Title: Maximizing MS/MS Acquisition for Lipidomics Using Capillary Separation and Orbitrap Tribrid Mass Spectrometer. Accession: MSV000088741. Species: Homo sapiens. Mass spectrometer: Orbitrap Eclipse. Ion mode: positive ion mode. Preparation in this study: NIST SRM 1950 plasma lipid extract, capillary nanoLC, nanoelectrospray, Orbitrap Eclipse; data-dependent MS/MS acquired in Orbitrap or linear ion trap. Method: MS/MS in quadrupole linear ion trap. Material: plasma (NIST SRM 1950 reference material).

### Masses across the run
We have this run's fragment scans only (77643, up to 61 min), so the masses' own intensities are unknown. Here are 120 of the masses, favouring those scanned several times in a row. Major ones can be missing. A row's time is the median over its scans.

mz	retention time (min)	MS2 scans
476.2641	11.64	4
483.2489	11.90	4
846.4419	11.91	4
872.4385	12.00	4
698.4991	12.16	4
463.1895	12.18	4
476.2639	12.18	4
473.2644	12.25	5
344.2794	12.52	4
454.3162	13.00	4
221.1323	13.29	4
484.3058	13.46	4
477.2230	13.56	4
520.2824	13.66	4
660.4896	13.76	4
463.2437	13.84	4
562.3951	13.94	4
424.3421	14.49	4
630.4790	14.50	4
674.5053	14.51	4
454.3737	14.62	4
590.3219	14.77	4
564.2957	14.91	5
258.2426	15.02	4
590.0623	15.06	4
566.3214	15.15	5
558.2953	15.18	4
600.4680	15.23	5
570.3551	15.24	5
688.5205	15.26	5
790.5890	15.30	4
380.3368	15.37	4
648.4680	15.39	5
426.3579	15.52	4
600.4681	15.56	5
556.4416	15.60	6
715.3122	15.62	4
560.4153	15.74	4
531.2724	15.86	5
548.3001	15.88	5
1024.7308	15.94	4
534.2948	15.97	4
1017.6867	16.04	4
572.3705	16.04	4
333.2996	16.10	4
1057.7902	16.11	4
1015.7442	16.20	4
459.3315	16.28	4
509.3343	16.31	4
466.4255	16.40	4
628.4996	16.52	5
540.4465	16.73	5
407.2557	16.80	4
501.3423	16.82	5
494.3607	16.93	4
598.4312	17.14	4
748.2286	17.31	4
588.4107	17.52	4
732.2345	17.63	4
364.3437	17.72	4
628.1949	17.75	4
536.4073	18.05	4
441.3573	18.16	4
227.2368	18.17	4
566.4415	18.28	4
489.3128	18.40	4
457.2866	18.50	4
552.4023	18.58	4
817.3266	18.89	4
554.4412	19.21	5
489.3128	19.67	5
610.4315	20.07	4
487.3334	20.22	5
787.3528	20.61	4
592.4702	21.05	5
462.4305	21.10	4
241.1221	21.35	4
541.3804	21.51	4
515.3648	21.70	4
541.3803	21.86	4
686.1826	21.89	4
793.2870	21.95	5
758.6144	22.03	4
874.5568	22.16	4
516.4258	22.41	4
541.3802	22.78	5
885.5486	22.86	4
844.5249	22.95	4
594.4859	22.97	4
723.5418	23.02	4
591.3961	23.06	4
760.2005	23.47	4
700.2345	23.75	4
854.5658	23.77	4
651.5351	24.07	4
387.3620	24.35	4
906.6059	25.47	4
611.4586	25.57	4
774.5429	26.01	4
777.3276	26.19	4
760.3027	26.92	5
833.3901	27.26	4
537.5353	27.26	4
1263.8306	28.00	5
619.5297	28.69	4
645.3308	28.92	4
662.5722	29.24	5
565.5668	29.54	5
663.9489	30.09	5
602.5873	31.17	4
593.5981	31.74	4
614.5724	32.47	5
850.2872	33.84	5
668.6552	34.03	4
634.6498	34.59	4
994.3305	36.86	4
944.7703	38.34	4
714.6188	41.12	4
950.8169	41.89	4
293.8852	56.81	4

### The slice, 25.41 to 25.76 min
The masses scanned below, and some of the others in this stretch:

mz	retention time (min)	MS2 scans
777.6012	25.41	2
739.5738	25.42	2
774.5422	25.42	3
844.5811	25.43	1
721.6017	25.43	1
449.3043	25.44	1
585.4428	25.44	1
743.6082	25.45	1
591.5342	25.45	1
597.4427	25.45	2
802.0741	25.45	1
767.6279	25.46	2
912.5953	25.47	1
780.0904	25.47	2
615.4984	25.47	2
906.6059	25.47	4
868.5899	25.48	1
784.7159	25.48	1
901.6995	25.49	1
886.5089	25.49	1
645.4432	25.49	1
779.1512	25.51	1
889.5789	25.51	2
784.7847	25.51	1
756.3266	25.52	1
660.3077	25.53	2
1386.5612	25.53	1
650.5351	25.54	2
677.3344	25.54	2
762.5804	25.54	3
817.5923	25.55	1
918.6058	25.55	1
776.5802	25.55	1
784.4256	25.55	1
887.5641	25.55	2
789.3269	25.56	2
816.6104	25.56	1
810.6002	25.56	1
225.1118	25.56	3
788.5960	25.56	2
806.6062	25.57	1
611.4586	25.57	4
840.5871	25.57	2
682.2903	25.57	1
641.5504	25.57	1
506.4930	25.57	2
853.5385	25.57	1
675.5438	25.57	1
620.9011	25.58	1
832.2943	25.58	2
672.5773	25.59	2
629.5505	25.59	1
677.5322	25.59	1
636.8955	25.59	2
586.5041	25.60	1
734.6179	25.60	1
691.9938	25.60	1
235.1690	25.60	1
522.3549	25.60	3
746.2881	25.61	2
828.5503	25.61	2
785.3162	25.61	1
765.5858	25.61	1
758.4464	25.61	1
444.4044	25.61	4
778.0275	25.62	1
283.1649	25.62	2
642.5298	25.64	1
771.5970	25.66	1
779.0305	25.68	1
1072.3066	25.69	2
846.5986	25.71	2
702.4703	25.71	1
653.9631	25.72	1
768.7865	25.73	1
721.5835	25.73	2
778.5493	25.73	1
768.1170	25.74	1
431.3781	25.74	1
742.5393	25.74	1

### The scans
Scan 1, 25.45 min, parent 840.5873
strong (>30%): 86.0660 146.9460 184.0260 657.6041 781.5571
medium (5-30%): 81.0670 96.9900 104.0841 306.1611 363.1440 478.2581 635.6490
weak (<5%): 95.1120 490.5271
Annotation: Best ion formula, uncertain: C48H84NNaO7P+. This ion alone may not settle the call.

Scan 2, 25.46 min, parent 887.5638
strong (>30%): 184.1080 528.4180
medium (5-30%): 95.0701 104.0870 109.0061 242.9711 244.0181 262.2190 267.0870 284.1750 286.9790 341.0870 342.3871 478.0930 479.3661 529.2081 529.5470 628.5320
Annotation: Best ion formula, uncertain: C47H84O13P+. This ion alone may not settle the call.

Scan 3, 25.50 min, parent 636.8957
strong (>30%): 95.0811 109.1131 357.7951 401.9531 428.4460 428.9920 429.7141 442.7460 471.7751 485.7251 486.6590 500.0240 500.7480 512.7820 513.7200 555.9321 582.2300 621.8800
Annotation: Reads as inorganic or metal-containing ion. Confidence 0.65.

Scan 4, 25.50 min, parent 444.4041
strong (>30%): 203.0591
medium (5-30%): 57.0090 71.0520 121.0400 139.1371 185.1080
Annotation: Best ion formula, uncertain: C26H54NO4+. A better scan would help confirm this.

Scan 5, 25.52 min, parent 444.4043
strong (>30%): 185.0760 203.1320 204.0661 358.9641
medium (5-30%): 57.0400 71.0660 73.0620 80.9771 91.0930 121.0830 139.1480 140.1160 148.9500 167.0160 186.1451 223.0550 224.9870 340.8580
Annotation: Best ion formula, uncertain: C26H54NO4+. Much of the strong signal is not assigned to this ion.

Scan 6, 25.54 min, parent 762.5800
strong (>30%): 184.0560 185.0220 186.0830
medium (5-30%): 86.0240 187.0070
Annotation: Best ion formula, uncertain: C45H81NO6P+. This ion alone may not settle the call. Much of the strong signal is not assigned to this ion.

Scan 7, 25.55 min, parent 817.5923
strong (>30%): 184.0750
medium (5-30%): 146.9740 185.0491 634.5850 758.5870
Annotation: Best ion formula, uncertain: C46H84NNaO7P+. The selected precursor is its M+1 isotope peak. Confidence 0.64.

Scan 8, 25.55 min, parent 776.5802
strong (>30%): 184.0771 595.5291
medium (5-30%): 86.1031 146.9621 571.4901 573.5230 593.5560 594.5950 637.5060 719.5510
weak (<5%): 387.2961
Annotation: Best ion formula, uncertain: C42H83NO9P+.

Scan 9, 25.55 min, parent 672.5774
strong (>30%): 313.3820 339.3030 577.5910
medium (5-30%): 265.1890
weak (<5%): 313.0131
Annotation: The ion is C39H78NO7+. A better scan would help confirm this. Much of the strong signal is not assigned to this ion.

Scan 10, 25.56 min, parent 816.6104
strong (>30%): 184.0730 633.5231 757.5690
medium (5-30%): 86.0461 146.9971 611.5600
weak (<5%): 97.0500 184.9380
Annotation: Best ion formula, uncertain: C45H87NO9P+. Confidence 0.74.
Annotated peaks:
  633.5231: C43H69O3+
  611.5600: C38H75O5+
  184.0730: C5H15NO4P+

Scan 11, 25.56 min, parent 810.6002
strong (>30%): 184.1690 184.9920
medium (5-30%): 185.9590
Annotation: Probably PC 38:4, C46H84NO8P, as [M+H]+. Confidence 0.72.
Annotated peaks:
  184.1690: C11H22NO+

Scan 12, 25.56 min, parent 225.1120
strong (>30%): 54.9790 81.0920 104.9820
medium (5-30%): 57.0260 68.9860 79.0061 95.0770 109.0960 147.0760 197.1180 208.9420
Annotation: The ion is C12H17O4+. A better scan would help confirm this.

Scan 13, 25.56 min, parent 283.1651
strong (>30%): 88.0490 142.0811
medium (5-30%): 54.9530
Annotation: Best ion formula, uncertain: C14H23N2O4+. A better scan would help confirm this. Much of the strong signal is not assigned to this ion.

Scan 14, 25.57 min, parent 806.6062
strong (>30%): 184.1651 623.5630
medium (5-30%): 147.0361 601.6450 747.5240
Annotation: Best ion formula, uncertain: C47H85NO7P+. Much of the strong signal is not assigned to this ion.

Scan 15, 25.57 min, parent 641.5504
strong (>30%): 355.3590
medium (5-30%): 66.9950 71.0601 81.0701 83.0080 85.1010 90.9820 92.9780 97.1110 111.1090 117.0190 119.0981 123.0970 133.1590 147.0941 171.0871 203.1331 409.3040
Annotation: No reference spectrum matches. No confident formula.

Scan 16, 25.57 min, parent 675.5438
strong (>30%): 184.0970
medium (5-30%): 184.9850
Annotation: Best ion formula, uncertain: C37H76N2O6P+. Confidence 0.86.
Annotated peaks:
  184.0970: C9H14NO3+

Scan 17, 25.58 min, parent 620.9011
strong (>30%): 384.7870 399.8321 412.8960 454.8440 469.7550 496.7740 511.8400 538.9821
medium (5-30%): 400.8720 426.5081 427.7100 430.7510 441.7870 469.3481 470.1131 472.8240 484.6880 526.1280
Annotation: Reads as inorganic or metal-containing ion. Confidence 0.65.

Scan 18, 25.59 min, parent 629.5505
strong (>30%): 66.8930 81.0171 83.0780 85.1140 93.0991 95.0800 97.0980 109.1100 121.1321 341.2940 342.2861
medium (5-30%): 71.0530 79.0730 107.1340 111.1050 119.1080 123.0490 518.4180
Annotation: Best ion formula, uncertain: C41H73O4+. A better scan would help confirm this. Much of the strong signal is not assigned to this ion.

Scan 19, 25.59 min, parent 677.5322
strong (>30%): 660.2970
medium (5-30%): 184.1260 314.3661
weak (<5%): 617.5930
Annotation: The ion is C39H74NaO7+. This ion alone may not settle the call. Much of the strong signal is not assigned to this ion.

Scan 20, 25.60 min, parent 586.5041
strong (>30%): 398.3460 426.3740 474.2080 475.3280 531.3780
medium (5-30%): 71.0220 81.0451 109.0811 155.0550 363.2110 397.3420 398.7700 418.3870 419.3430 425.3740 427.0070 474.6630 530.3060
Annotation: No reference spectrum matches. No confident formula.

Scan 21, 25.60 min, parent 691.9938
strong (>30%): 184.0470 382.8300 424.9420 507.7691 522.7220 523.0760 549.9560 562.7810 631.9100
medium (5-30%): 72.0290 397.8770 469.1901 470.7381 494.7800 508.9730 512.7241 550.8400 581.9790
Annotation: Reads as inorganic or metal-containing ion. Confidence 0.65.

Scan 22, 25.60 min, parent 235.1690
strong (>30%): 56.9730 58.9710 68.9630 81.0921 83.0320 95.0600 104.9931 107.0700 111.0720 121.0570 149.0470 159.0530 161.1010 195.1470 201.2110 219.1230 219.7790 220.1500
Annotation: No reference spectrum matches. No confident formula.

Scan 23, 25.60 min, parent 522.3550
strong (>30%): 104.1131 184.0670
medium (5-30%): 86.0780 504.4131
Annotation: The ion is C26H53NO7P+. Much of the strong signal is not assigned to this ion.

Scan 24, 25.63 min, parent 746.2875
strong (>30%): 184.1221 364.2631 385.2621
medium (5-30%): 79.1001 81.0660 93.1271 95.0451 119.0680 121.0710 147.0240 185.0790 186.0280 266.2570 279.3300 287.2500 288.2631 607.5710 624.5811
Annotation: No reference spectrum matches. Candidate ion formulas, none certain: C41H45N3NaO7S+, score 0.10.

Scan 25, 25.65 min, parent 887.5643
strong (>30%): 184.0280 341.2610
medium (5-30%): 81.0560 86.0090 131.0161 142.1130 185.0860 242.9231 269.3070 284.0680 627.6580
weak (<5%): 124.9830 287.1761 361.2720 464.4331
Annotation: Best ion formula, uncertain: C47H84O13P+. This ion alone may not settle the call. Confidence 0.59.
Annotated peaks:
  361.2720: C23H37O3+
  287.1761: C15H28O3P+
  184.0280: C8H9O3P+•

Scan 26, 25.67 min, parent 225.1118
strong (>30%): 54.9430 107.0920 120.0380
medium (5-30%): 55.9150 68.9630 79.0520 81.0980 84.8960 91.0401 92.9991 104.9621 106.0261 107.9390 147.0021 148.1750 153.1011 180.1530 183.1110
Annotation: The ion is C12H17O4+. A better scan would help confirm this. Much of the strong signal is not assigned to this ion.

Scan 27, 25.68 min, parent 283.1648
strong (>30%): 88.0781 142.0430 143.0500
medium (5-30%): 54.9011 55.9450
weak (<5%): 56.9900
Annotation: Best ion formula, uncertain: C14H23N2O4+. A better scan would help confirm this. Much of the strong signal is not assigned to this ion.

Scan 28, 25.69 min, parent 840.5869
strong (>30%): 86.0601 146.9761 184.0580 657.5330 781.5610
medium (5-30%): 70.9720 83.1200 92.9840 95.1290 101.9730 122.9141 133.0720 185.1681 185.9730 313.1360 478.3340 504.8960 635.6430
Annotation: Best ion formula, uncertain: C48H84NNaO7P+. This ion alone may not settle the call. Confidence 0.66.
Annotated peaks:
  184.0580: C6H11NNaO4+
  86.0601: C4H8NO+

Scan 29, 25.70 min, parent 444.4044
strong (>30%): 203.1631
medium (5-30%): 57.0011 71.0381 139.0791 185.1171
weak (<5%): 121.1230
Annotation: Best ion formula, uncertain: C26H54NO4+. Confidence 0.89. Class: Fatty Acyls.
Annotated peaks:
  203.1631: C11H23O3+
  185.1171: C10H17O3+

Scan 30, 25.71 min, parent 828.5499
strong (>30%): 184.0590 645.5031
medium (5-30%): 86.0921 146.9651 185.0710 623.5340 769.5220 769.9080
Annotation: Best ion formula, uncertain: C48H79NO8P+. A better scan would help confirm this. Confidence 0.61.
Annotated peaks:
  645.5031: C47H65O+
  184.0590: C8H10NO4+

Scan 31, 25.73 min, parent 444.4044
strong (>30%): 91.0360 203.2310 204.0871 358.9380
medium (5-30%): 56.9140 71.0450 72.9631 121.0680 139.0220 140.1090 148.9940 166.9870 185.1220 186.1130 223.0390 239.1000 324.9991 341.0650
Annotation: Best ion formula, uncertain: C26H54NO4+. Much of the strong signal is not assigned to this ion.

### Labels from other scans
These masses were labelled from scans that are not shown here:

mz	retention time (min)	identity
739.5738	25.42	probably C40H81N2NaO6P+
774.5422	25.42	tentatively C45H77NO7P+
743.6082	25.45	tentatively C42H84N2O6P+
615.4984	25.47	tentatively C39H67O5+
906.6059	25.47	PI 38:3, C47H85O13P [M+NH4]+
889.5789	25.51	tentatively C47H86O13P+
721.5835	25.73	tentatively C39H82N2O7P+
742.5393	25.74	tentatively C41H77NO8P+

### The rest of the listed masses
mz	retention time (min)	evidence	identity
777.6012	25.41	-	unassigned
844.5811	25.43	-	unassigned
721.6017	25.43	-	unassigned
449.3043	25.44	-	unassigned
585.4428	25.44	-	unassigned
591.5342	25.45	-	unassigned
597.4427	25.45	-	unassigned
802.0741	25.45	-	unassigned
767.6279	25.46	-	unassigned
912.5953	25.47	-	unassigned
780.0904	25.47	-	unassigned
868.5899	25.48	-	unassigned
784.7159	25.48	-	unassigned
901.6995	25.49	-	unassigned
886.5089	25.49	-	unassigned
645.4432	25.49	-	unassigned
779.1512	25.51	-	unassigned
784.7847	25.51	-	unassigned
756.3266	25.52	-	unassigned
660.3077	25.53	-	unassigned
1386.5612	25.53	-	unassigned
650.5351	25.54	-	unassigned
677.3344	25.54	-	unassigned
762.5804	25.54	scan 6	tentatively C45H81NO6P+ (the spectrum may be mixed)
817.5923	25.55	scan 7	perhaps an isotope peak of C46H84NNaO7P+
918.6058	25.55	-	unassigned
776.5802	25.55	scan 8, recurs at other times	tentatively C42H83NO9P+ (perhaps background, or a peak's tail)
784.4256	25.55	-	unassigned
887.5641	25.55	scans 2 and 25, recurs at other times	tentatively C47H84O13P+ (perhaps background, or a peak's tail)
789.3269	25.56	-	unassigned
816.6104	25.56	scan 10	tentatively C45H87NO9P+
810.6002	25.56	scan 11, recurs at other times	likely PC 38:4, C46H84NO8P [M+H]+ (perhaps background, or a peak's tail)
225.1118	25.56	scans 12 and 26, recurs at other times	probably C12H17O4+ (perhaps background, or a peak's tail)
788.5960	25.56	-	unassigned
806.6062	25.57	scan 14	tentatively C47H85NO7P+ (the spectrum may be mixed)
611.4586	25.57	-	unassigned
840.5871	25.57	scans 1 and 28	tentatively C48H84NNaO7P+
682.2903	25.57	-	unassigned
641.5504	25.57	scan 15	unassigned
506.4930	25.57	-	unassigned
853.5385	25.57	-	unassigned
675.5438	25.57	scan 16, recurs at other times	tentatively C37H76N2O6P+ (perhaps background, or a peak's tail)
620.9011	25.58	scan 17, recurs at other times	probably an inorganic or metal-containing ion (perhaps background, or a peak's tail)
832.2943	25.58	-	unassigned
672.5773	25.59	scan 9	probably C39H78NO7+ (the spectrum may be mixed)
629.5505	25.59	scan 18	tentatively C41H73O4+ (the spectrum may be mixed)
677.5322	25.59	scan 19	probably C39H74NaO7+ (the spectrum may be mixed)
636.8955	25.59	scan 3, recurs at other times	probably an inorganic or metal-containing ion (perhaps background, or a peak's tail)
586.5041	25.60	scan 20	unassigned
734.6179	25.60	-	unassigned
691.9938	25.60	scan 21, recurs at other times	probably an inorganic or metal-containing ion (perhaps background, or a peak's tail)
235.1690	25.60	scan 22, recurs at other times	unassigned (perhaps background, or a peak's tail)
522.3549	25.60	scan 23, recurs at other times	probably C26H53NO7P+ (the spectrum may be mixed) (perhaps background, or a peak's tail)
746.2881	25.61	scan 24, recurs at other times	unassigned (perhaps background, or a peak's tail)
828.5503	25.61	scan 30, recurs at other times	tentatively C48H79NO8P+ (perhaps background, or a peak's tail)
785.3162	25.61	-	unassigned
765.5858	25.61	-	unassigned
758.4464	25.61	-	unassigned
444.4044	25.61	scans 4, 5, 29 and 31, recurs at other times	tentatively C26H54NO4+ (perhaps background, or a peak's tail)
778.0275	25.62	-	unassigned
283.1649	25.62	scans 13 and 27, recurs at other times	tentatively C14H23N2O4+ (the spectrum may be mixed) (perhaps background, or a peak's tail)
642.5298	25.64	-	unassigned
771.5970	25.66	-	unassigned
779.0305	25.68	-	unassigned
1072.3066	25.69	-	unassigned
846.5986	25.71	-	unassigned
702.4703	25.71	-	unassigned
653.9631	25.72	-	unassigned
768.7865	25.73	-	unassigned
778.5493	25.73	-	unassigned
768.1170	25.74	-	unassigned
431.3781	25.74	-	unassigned